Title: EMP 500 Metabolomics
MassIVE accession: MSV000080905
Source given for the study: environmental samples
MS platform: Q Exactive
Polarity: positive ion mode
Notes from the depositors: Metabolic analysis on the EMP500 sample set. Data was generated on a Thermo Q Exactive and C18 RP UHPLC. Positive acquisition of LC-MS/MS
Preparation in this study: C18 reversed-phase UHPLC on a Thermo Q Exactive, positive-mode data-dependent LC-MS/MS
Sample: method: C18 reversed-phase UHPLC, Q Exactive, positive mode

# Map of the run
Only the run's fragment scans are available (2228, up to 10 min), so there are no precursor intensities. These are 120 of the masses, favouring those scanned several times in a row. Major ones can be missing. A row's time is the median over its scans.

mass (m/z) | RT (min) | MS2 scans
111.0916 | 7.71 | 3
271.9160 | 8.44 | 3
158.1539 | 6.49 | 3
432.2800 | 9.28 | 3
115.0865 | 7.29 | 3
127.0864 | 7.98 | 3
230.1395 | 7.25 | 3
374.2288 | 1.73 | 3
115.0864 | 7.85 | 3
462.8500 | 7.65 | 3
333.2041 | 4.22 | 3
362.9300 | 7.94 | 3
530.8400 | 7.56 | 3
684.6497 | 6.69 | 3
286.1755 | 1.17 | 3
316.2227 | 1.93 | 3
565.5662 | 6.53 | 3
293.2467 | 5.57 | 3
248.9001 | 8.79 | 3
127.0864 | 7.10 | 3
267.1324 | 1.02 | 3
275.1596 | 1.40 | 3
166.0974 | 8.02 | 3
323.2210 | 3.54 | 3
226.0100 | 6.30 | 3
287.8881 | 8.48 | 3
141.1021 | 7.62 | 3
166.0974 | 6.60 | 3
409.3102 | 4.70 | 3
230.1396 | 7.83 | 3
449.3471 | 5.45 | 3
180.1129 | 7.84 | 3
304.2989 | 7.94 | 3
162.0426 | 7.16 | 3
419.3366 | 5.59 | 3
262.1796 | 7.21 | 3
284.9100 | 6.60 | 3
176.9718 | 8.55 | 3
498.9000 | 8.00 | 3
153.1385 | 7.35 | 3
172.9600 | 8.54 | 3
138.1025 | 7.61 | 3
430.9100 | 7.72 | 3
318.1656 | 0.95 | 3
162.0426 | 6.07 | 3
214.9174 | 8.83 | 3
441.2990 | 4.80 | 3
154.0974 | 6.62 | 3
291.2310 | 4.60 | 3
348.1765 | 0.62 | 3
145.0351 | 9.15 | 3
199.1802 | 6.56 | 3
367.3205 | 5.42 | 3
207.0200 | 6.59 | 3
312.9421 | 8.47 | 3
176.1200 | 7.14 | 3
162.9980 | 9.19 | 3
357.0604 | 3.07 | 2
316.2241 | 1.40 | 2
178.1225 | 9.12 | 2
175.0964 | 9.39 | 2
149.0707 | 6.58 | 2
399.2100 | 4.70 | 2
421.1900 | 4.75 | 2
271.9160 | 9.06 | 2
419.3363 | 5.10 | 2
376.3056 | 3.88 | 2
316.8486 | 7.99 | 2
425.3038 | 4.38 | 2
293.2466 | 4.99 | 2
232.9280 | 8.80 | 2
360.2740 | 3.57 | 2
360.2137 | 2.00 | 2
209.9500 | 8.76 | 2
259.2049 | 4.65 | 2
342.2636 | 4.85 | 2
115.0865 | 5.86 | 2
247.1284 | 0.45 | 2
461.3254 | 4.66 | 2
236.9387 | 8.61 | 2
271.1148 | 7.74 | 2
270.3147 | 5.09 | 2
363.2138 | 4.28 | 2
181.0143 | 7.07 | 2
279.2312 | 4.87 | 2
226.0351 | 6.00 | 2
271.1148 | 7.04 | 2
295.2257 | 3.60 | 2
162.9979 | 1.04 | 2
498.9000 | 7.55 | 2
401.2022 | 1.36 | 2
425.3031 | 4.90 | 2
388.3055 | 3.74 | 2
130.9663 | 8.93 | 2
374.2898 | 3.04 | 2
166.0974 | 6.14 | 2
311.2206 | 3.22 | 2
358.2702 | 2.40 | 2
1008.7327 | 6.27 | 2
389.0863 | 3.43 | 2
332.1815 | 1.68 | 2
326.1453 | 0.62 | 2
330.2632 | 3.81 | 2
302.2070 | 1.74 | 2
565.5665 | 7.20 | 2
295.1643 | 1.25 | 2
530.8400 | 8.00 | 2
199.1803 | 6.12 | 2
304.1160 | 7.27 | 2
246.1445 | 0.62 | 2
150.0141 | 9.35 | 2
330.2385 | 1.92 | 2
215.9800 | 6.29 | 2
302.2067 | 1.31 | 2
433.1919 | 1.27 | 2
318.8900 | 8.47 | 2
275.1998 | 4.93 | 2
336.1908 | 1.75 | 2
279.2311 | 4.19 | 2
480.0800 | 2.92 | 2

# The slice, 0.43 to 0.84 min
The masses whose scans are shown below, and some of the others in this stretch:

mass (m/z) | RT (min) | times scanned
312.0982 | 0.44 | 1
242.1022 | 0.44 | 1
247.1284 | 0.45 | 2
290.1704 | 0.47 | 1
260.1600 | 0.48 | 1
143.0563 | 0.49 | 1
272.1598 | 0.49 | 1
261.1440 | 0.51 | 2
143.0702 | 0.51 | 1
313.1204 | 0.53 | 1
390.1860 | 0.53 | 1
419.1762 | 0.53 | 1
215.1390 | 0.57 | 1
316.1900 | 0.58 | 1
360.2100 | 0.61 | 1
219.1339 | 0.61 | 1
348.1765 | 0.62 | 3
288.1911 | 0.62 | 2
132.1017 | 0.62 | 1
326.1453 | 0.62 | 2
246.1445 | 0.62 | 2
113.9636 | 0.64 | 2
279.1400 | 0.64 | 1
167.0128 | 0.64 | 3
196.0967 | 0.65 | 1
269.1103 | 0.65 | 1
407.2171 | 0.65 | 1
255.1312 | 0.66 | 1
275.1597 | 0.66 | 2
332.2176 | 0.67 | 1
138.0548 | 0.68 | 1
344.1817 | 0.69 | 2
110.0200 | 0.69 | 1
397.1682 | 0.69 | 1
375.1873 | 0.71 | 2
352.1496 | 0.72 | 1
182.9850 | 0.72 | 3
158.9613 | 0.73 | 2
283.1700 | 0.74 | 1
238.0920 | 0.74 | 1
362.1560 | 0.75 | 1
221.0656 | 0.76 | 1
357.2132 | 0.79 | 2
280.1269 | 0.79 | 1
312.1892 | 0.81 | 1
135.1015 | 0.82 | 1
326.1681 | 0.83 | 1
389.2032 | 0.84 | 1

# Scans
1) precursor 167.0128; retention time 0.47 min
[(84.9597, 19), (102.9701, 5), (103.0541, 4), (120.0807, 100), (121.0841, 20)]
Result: Likely calcium adduct ion: CaC5H7N2O2+. A better scan would help confirm this. Estimated probability 0.84.

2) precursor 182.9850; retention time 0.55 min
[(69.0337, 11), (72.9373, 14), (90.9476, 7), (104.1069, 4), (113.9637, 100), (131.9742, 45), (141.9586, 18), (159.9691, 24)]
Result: Likely inorganic or metal-containing ion. Estimated probability 0.80.

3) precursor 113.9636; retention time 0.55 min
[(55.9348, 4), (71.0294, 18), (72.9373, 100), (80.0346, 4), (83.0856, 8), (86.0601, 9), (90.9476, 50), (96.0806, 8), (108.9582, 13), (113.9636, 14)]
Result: Likely iron adduct ion: FeC2H4NO+. Estimated probability 0.97.

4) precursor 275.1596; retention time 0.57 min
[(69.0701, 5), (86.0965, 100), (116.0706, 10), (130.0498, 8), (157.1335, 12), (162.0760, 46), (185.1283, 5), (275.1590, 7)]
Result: C12H23N2O5+; most likely C12H22N2O5 as [M+H]+. No structure assigned. Estimated probability 0.98. Class: Carboxylic acids and derivatives.
Peak assignments: 275.1590 C12H23N2O5+ precursor; 185.1283 C9H17N2O2+ (C3H6O3 lost); 162.0760 C6H12NO4+ (C6H11NO lost); 157.1335 C8H17N2O+ (C4H6O4 lost); 130.0498 C5H8NO3+ (C7H15NO2 lost); 116.0706 C5H10NO2+ (C7H13NO3 lost); 86.0965 C5H12N+ (C7H11NO5 lost); 69.0701 C5H9+

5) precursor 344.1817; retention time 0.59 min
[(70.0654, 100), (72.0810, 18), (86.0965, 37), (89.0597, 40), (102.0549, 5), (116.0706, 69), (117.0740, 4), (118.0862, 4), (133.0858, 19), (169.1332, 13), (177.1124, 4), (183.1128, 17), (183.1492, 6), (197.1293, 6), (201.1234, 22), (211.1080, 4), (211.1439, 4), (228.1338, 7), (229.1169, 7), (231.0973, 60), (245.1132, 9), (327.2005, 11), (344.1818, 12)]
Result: C15H26N3O6+; most likely C15H25N3O6 as [M+H]+. No structure assigned. Estimated probability 0.95.
Candidates for C15H25N3O6 [M+H]+, with the chance of each: Ile-Asp-Pro, CCC(C)C(N)C(=O)NC(CC(=O)O)C(=O)N1CCCC1C(=O)O (49%); Leu-Asp-Pro, CC(C)CC(N)C(=O)NC(CC(=O)O)C(=O)N1CCCC1C(=O)O (11%); other (40%)
Peak assignments: 344.1818 C15H26N3O6+ precursor; 245.1132 C10H17N2O5+ (C5H9NO lost); 231.0973 C9H15N2O5+ (C6H11NO lost); 228.1338 C10H18N3O3+ (C5H8O3 lost); 211.1439 C11H19N2O2+ (C4H7NO4 lost); 211.1080 C10H15N2O3+ (C5H11NO3 lost); 201.1234 C9H17N2O3+ (C6H9NO3 lost); 197.1293 C10H17N2O2+ (C5H9NO4 lost); 183.1492 C10H19N2O+ (C5H7NO5 lost); 183.1128 C9H15N2O2+ (C6H11NO4 lost); 177.1124 C8H17O4+ (C7H9N3O2 lost); 169.1332 C9H17N2O+ (C6H9NO5 lost); 133.0858 C6H13O3+; 118.0862 C5H12NO2+; 116.0706 C5H10NO2+; 102.0549 C4H8NO2+; 89.0597 C4H9O2+; 86.0965 C5H12N+; 72.0810 C4H10N+; 70.0654 C4H8N+

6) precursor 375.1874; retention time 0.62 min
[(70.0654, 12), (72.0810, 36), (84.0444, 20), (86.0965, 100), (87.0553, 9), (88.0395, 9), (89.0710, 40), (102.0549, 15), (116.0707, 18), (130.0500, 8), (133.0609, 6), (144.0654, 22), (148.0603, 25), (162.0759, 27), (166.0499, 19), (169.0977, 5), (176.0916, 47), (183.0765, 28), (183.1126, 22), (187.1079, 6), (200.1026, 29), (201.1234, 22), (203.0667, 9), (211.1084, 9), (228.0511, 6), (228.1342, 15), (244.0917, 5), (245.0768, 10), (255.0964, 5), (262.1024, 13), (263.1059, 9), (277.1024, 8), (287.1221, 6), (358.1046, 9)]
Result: C15H27N4O7+; most likely C15H26N4O7 as [M+H]+. No structure assigned. Estimated probability 0.96.
Peak assignments: 287.1221 C12H19N2O6+ (C3H8N2O lost); 277.1024 C10H17N2O7+ (C5H10N2 lost); 262.1024 C9H16N3O6+ (C6H11NO lost); 255.0964 C11H15N2O5+ (C4H12N2O2 lost); 245.0768 C9H13N2O6+ (C6H14N2O lost); 244.0917 C9H14N3O5+ (C6H13NO2 lost); 228.1342 C10H18N3O3+ (C5H9NO4 lost); 228.0511 C9H10NO6+ (C6H17N3O lost); 211.1084 C10H15N2O3+ (C5H12N2O4 lost); 203.0667 C7H11N2O5+ (C8H16N2O2 lost); 201.1234 C9H17N2O3+ (C6H10N2O4 lost); 200.1026 C8H14N3O3+ (C7H13NO4 lost); 187.1079 C8H15N2O3+ (C7H12N2O4 lost); 183.1126 C9H15N2O2+ (C6H12N2O5 lost); 183.0765 C8H11N2O3+ (C7H16N2O4 lost); 176.0916 C7H14NO4+ (C8H13N3O3 lost); 169.0977 C8H13N2O2+; 166.0499 C8H8NO3+; 162.0759 C6H12NO4+; 148.0603 C5H10NO4+; 144.0654 C6H10NO3+; 133.0609 C4H9N2O3+; 130.0500 C5H8NO3+; 116.0707 C5H10NO2+; 102.0549 C4H8NO2+; 89.0710 C3H9N2O+; 88.0395 C3H6NO2+; 87.0553 C3H7N2O+; 86.0965 C5H12N+; 84.0444 C4H6NO+; 72.0810 C4H10N+; 70.0654 C4H8N+

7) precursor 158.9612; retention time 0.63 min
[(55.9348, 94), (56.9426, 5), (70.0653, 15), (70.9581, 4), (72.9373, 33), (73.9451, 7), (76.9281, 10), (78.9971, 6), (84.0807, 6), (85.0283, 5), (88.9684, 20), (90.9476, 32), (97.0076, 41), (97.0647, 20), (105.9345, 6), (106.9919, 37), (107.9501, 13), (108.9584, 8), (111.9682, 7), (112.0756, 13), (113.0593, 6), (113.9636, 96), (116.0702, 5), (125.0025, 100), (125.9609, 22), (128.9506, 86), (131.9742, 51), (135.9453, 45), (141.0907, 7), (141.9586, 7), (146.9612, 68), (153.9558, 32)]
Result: Likely inorganic or metal-containing ion. Estimated probability 0.80.

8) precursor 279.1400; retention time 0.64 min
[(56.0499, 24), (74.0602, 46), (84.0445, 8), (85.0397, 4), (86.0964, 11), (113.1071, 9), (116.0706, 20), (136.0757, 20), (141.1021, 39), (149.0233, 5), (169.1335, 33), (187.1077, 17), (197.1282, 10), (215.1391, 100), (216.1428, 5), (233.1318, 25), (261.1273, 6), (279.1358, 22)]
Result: Fragments with one fitting formula: 74.0602 C3H8NO+, 56.0499 C3H6N+.

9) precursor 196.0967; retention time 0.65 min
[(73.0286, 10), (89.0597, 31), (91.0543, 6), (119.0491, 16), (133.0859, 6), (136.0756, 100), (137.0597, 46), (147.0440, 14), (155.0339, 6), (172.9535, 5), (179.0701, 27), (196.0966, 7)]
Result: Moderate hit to Tyrosine methyl ester, COC(=O)C(N)Cc1ccc(O)cc1; C10H13NO3 as [M+H]+. The formula is firmer than the structure.
Peak assignments: 196.0966 C10H14NO3+ precursor; 179.0701 C10H11O3+ (NH3 lost); 147.0440 C9H7O2+; 137.0597 C8H9O2+ (C2H5NO lost); 136.0756 C8H10NO+ (C2H4O2 lost); 119.0491 C8H7O+ (C2H7NO2 lost); 91.0543 C7H7+ (C3H7NO3 lost)

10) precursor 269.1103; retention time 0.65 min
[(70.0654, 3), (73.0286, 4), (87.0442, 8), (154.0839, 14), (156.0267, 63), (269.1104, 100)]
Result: C10H18N2NaO5+; most likely C10H18N2O5 as [M+Na]+. No structure assigned. Estimated probability 0.94.
Peak assignments: 269.1104 C10H18N2NaO5+ precursor; 156.0267 C4H7NNaO4+ (C6H11NO lost); 154.0839 C6H13NNaO2+ (C4H5NO3 lost); 87.0442 C4H7O2+ (C6H11N2NaO3 lost); 73.0286 C3H5O2+ (C7H13N2NaO3 lost); 70.0654 C4H8N+ (C6H10NNaO5 lost)

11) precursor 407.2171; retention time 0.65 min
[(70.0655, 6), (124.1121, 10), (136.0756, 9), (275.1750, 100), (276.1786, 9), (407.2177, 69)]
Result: Ion formula probably C21H31N2O6+. Estimated probability 0.57.
Peak assignments: 407.2177 C21H31N2O6+ precursor; 275.1750 C16H23N2O2+ (C5H8O4 lost); 136.0756 C8H10NO+; 124.1121 C8H14N+; 70.0655 C4H8N+

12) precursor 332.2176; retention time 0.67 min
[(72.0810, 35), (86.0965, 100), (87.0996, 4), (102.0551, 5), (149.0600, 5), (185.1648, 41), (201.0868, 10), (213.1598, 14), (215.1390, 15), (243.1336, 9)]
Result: C15H30N3O5+; most likely C15H29N3O5 as [M+H]+. No structure assigned. Estimated probability 0.97.
Candidates for C15H29N3O5 [M+H]+, with the chance of each: Leu-Val-Thr, CC(C)CC(N)C(=O)NC(C(=O)NC(C(=O)O)C(C)O)C(C)C (9%); Val-Leu-Thr, CC(C)CC(NC(=O)C(N)C(C)C)C(=O)NC(C(=O)O)C(C)O (5%); Ile-Val-Thr, CCC(C)C(N)C(=O)NC(C(=O)NC(C(=O)O)C(C)O)C(C)C (4%); other (82%)
Peak assignments: 243.1336 C11H19N2O4+ (C4H11NO lost); 215.1390 C10H19N2O3+ (C5H11NO2 lost); 213.1598 C11H21N2O2+ (C4H9NO3 lost); 201.0868 C8H13N2O4+ (C7H17NO lost); 185.1648 C10H21N2O+ (C5H9NO4 lost); 149.0600 C9H9O2+; 102.0551 C4H8NO2+; 86.0965 C5H12N+; 72.0810 C4H10N+

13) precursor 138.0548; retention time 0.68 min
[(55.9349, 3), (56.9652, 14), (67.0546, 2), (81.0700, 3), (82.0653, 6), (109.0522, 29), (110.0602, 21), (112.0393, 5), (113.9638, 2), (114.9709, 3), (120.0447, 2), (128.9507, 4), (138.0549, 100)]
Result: Composition C7H8NO2+; not identified further. Estimated probability 1.00.
Peak assignments: 138.0549 C7H8NO2+ precursor; 120.0447 C7H6NO+ (H2O lost); 112.0393 C5H6NO2+ (C2H2 lost); 110.0602 C6H8NO+ (CO lost); 109.0522 C6H7NO+•; 82.0653 C5H8N+ (C2O2 lost); 67.0546 C5H7+ (C2HNO2 lost)

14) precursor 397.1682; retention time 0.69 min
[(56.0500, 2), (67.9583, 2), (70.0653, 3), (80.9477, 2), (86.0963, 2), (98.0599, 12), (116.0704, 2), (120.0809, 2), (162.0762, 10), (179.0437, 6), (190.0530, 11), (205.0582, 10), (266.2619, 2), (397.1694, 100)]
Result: Comes out with scan 6, and together they fit one molecule, C15H26N4O7, as [M+H]+ there and [M+Na]+ here. So this ion is probably C15H26N4NaO7+.
Peak assignments: 397.1694 C15H26N4NaO7+ precursor; 205.0582 C8H10N2NaO3+ (C7H16N2O4 lost); 162.0762 C6H12NO4+; 120.0809 C8H10N+; 116.0704 C5H10NO2+; 98.0599 C5H8NO+; 86.0963 C5H12N+; 70.0653 C4H8N+; 56.0500 C3H6N+

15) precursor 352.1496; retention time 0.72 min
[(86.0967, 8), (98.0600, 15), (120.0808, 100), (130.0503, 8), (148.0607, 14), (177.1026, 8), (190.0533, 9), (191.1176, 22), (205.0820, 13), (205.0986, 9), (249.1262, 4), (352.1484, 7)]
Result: Tentatively Phe-Gly-Glu, NC(Cc1ccccc1)C(=O)NCC(=O)NC(CCC(=O)O)C(=O)O or a related isomer (C16H21N3O6, [M+H]+). Estimated probability 0.59.
Peak assignments: 352.1484 C16H22N3O6+ precursor; 205.0820 C7H13N2O5+ (C9H9NO lost); 191.1176 C11H15N2O+ (C5H7NO5 lost); 177.1026 C10H13N2O+ (C6H9NO5 lost); 148.0607 C5H10NO4+; 130.0503 C5H8NO3+; 120.0808 C8H10N+; 98.0600 C5H8NO+; 86.0967 C5H12N+

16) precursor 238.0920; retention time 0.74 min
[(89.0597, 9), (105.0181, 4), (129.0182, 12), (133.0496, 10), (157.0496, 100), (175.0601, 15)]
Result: C8H16NO7+; most likely C8H12O7 as [M+NH4]+. No structure assigned. Estimated probability 0.98.
Peak assignments: 175.0601 C7H11O5+ (CH5NO2 lost); 157.0496 C7H9O4+; 133.0496 C5H9O4+ (C3H7NO3 lost); 129.0182 C5H5O4+; 105.0181 C3H5O4+ (C5H11NO3 lost); 89.0597 C4H9O2+ (C4H7NO5 lost)

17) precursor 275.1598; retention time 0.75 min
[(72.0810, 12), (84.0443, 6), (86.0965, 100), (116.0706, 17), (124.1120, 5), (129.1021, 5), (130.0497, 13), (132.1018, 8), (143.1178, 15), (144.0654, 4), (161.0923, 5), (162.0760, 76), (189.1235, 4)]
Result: C12H23N2O5+; most likely C12H22N2O5 as [M+H]+. No structure assigned. Estimated probability 0.97.
Peak assignments: 189.1235 C8H17N2O3+ (C4H6O2 lost); 162.0760 C6H12NO4+ (C6H11NO lost); 161.0923 C6H13N2O3+ (C6H10O2 lost); 144.0654 C6H10NO3+ (C6H13NO2 lost); 143.1178 C7H15N2O+ (C5H8O4 lost); 132.1018 C6H14NO2+ (C6H9NO3 lost); 130.0497 C5H8NO3+ (C7H15NO2 lost); 129.1021 C6H13N2O+ (C6H10O4 lost); 124.1120 C8H14N+ (C4H9NO5 lost); 116.0706 C5H10NO2+ (C7H13NO3 lost); 86.0965 C5H12N+ (C7H11NO5 lost); 84.0443 C4H6NO+ (C8H17NO4 lost); 72.0810 C4H10N+

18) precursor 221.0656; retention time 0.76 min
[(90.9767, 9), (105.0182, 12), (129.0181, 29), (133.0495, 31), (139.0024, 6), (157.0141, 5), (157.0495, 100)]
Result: Appears at about the same time as scan 16, and the two masses fit one molecule, C8H12O7, as [M+NH4]+ there and [M+H]+ here. So this ion is probably C8H13O7+.
Candidates for C8H12O7 [M+H]+, with the chance of each: 2-(2-ethoxy-2-oxoethyl)-2-hydroxybutanedioic acid, CCOC(=O)CC(O)(CC(=O)O)C(=O)O (6%); 2-ethoxypropane-1,2,3-tricarboxylic acid, CCOC(CC(=O)O)(CC(=O)O)C(=O)O (3%); 3-ethoxycarbonyl-3-hydroxypentanedioic acid, CCOC(=O)C(O)(CC(=O)O)CC(=O)O (3%); other (88%)
Peak assignments: 157.0495 C7H9O4+ (CH2O2 + H2O lost); 133.0495 C5H9O4+ (C3H4O3 lost); 129.0181 C5H5O4+ (C3H8O3 lost); 105.0182 C3H5O4+ (C5H8O3 lost)

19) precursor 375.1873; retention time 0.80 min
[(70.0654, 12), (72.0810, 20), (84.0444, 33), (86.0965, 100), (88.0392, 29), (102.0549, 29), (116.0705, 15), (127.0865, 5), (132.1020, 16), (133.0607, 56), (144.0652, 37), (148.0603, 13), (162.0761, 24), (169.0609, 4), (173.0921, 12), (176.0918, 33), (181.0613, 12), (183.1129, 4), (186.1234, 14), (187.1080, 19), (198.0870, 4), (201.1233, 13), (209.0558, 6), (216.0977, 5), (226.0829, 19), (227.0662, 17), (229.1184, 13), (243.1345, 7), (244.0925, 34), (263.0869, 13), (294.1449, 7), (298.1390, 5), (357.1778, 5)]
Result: C15H27N4O7+; most likely C15H26N4O7 as [M+H]+. No structure assigned. Estimated probability 0.94.
Peak assignments: 357.1778 C15H25N4O6+ (H2O lost); 298.1390 C13H20N3O5+ (C2H7NO2 lost); 294.1449 C14H20N3O4+; 263.0869 C9H15N2O7+ (C6H12N2 lost); 244.0925 C9H14N3O5+ (C6H13NO2 lost); 243.1345 C11H19N2O4+ (C4H8N2O3 lost); 229.1184 C10H17N2O4+ (C5H10N2O3 lost); 227.0662 C9H11N2O5+ (C6H16N2O2 lost); 226.0829 C9H12N3O4+ (C6H15NO3 lost); 216.0977 C8H14N3O4+ (C7H13NO3 lost); 201.1233 C9H17N2O3+ (C6H10N2O4 lost); 198.0870 C8H12N3O3+ (C7H15NO4 lost); 187.1080 C8H15N2O3+ (C7H12N2O4 lost); 186.1234 C8H16N3O2+ (C7H11NO5 lost); 183.1129 C9H15N2O2+ (C6H12N2O5 lost); 181.0613 C8H9N2O3+ (C7H18N2O4 lost); 176.0918 C7H14NO4+ (C8H13N3O3 lost); 173.0921 C7H13N2O3+; 169.0609 C7H9N2O3+; 162.0761 C6H12NO4+; 148.0603 C5H10NO4+; 144.0652 C6H10NO3+; 133.0607 C4H9N2O3+; 132.1020 C6H14NO2+; 127.0865 C6H11N2O+; 116.0705 C5H10NO2+; 102.0549 C4H8NO2+; 88.0392 C3H6NO2+; 86.0965 C5H12N+; 84.0444 C4H6NO+; 72.0810 C4H10N+; 70.0654 C4H8N+

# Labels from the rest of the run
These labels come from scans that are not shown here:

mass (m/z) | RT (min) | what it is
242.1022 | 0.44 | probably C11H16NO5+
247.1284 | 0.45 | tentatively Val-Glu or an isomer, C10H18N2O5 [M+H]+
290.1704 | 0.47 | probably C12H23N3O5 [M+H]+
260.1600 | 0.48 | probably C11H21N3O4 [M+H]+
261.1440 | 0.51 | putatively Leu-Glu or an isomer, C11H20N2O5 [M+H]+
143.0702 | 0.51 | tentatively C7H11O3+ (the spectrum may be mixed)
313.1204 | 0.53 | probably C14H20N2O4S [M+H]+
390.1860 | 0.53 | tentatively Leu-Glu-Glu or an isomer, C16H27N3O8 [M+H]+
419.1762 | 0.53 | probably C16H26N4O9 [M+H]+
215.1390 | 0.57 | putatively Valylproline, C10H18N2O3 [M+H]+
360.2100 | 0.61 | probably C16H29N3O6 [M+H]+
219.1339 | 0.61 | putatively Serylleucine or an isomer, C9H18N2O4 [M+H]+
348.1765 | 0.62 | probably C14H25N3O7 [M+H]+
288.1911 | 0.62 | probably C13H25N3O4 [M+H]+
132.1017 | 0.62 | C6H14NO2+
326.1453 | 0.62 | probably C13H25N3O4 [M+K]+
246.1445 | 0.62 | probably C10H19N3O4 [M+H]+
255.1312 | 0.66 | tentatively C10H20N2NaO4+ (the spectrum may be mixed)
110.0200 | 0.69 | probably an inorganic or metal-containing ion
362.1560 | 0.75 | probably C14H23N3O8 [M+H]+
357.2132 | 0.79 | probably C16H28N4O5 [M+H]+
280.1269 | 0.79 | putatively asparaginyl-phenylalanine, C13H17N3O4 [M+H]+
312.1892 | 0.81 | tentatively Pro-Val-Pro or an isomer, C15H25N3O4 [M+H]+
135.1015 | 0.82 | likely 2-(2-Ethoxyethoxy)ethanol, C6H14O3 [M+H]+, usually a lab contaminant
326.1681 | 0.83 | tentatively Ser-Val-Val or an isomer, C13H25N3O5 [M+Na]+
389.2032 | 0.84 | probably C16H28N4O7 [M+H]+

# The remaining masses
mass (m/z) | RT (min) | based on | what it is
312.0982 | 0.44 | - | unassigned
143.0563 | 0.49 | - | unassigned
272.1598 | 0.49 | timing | probably [M+H-H2O]+ of the molecule that gives 290.1704 (C12H23N3O5)
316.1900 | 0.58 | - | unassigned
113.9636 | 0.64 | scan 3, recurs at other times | probably an iron adduct ion (perhaps background, or a peak's tail)
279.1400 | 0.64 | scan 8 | unassigned
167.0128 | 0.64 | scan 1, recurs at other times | probably a calcium adduct ion (perhaps background, or a peak's tail)
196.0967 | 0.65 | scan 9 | tentatively Tyrosine methyl ester or an isomer, C10H13NO3 [M+H]+
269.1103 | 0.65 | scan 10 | probably C10H18N2O5 [M+Na]+
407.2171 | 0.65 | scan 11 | tentatively C21H31N2O6+
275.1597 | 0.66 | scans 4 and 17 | probably C12H22N2O5 [M+H]+
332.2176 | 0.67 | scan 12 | probably C15H29N3O5 [M+H]+
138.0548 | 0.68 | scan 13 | C7H8NO2+
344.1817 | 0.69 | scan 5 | probably C15H25N3O6 [M+H]+
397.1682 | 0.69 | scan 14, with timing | probably [M+Na]+ of the molecule that gives 375.1873 (C15H26N4O7)
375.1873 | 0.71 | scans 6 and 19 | probably C15H26N4O7 [M+H]+
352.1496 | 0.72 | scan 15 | tentatively Phe-Gly-Glu or an isomer, C16H21N3O6 [M+H]+
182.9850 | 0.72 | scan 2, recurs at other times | probably an inorganic or metal-containing ion (perhaps background, or a peak's tail)
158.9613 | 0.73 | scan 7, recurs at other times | probably an inorganic or metal-containing ion (perhaps background, or a peak's tail)
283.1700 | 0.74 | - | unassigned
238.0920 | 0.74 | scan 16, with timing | probably [M+NH4]+ of the molecule that gives 221.0656 (C8H12O7)
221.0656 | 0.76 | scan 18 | probably C8H12O7 [M+H]+

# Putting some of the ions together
- At 0.47 min, 2 masses probably come from one molecule, C12H23N3O5: 290.1704 [M+H]+ and 272.1598 [M+H-H2O]+.
- At 0.71 min, 2 masses probably come from one molecule, C15H26N4O7: 375.1873 [M+H]+ and 397.1682 [M+Na]+.
- At 0.76 min, 2 masses probably come from one molecule, C8H12O7: 221.0656 [M+H]+ and 238.0920 [M+NH4]+.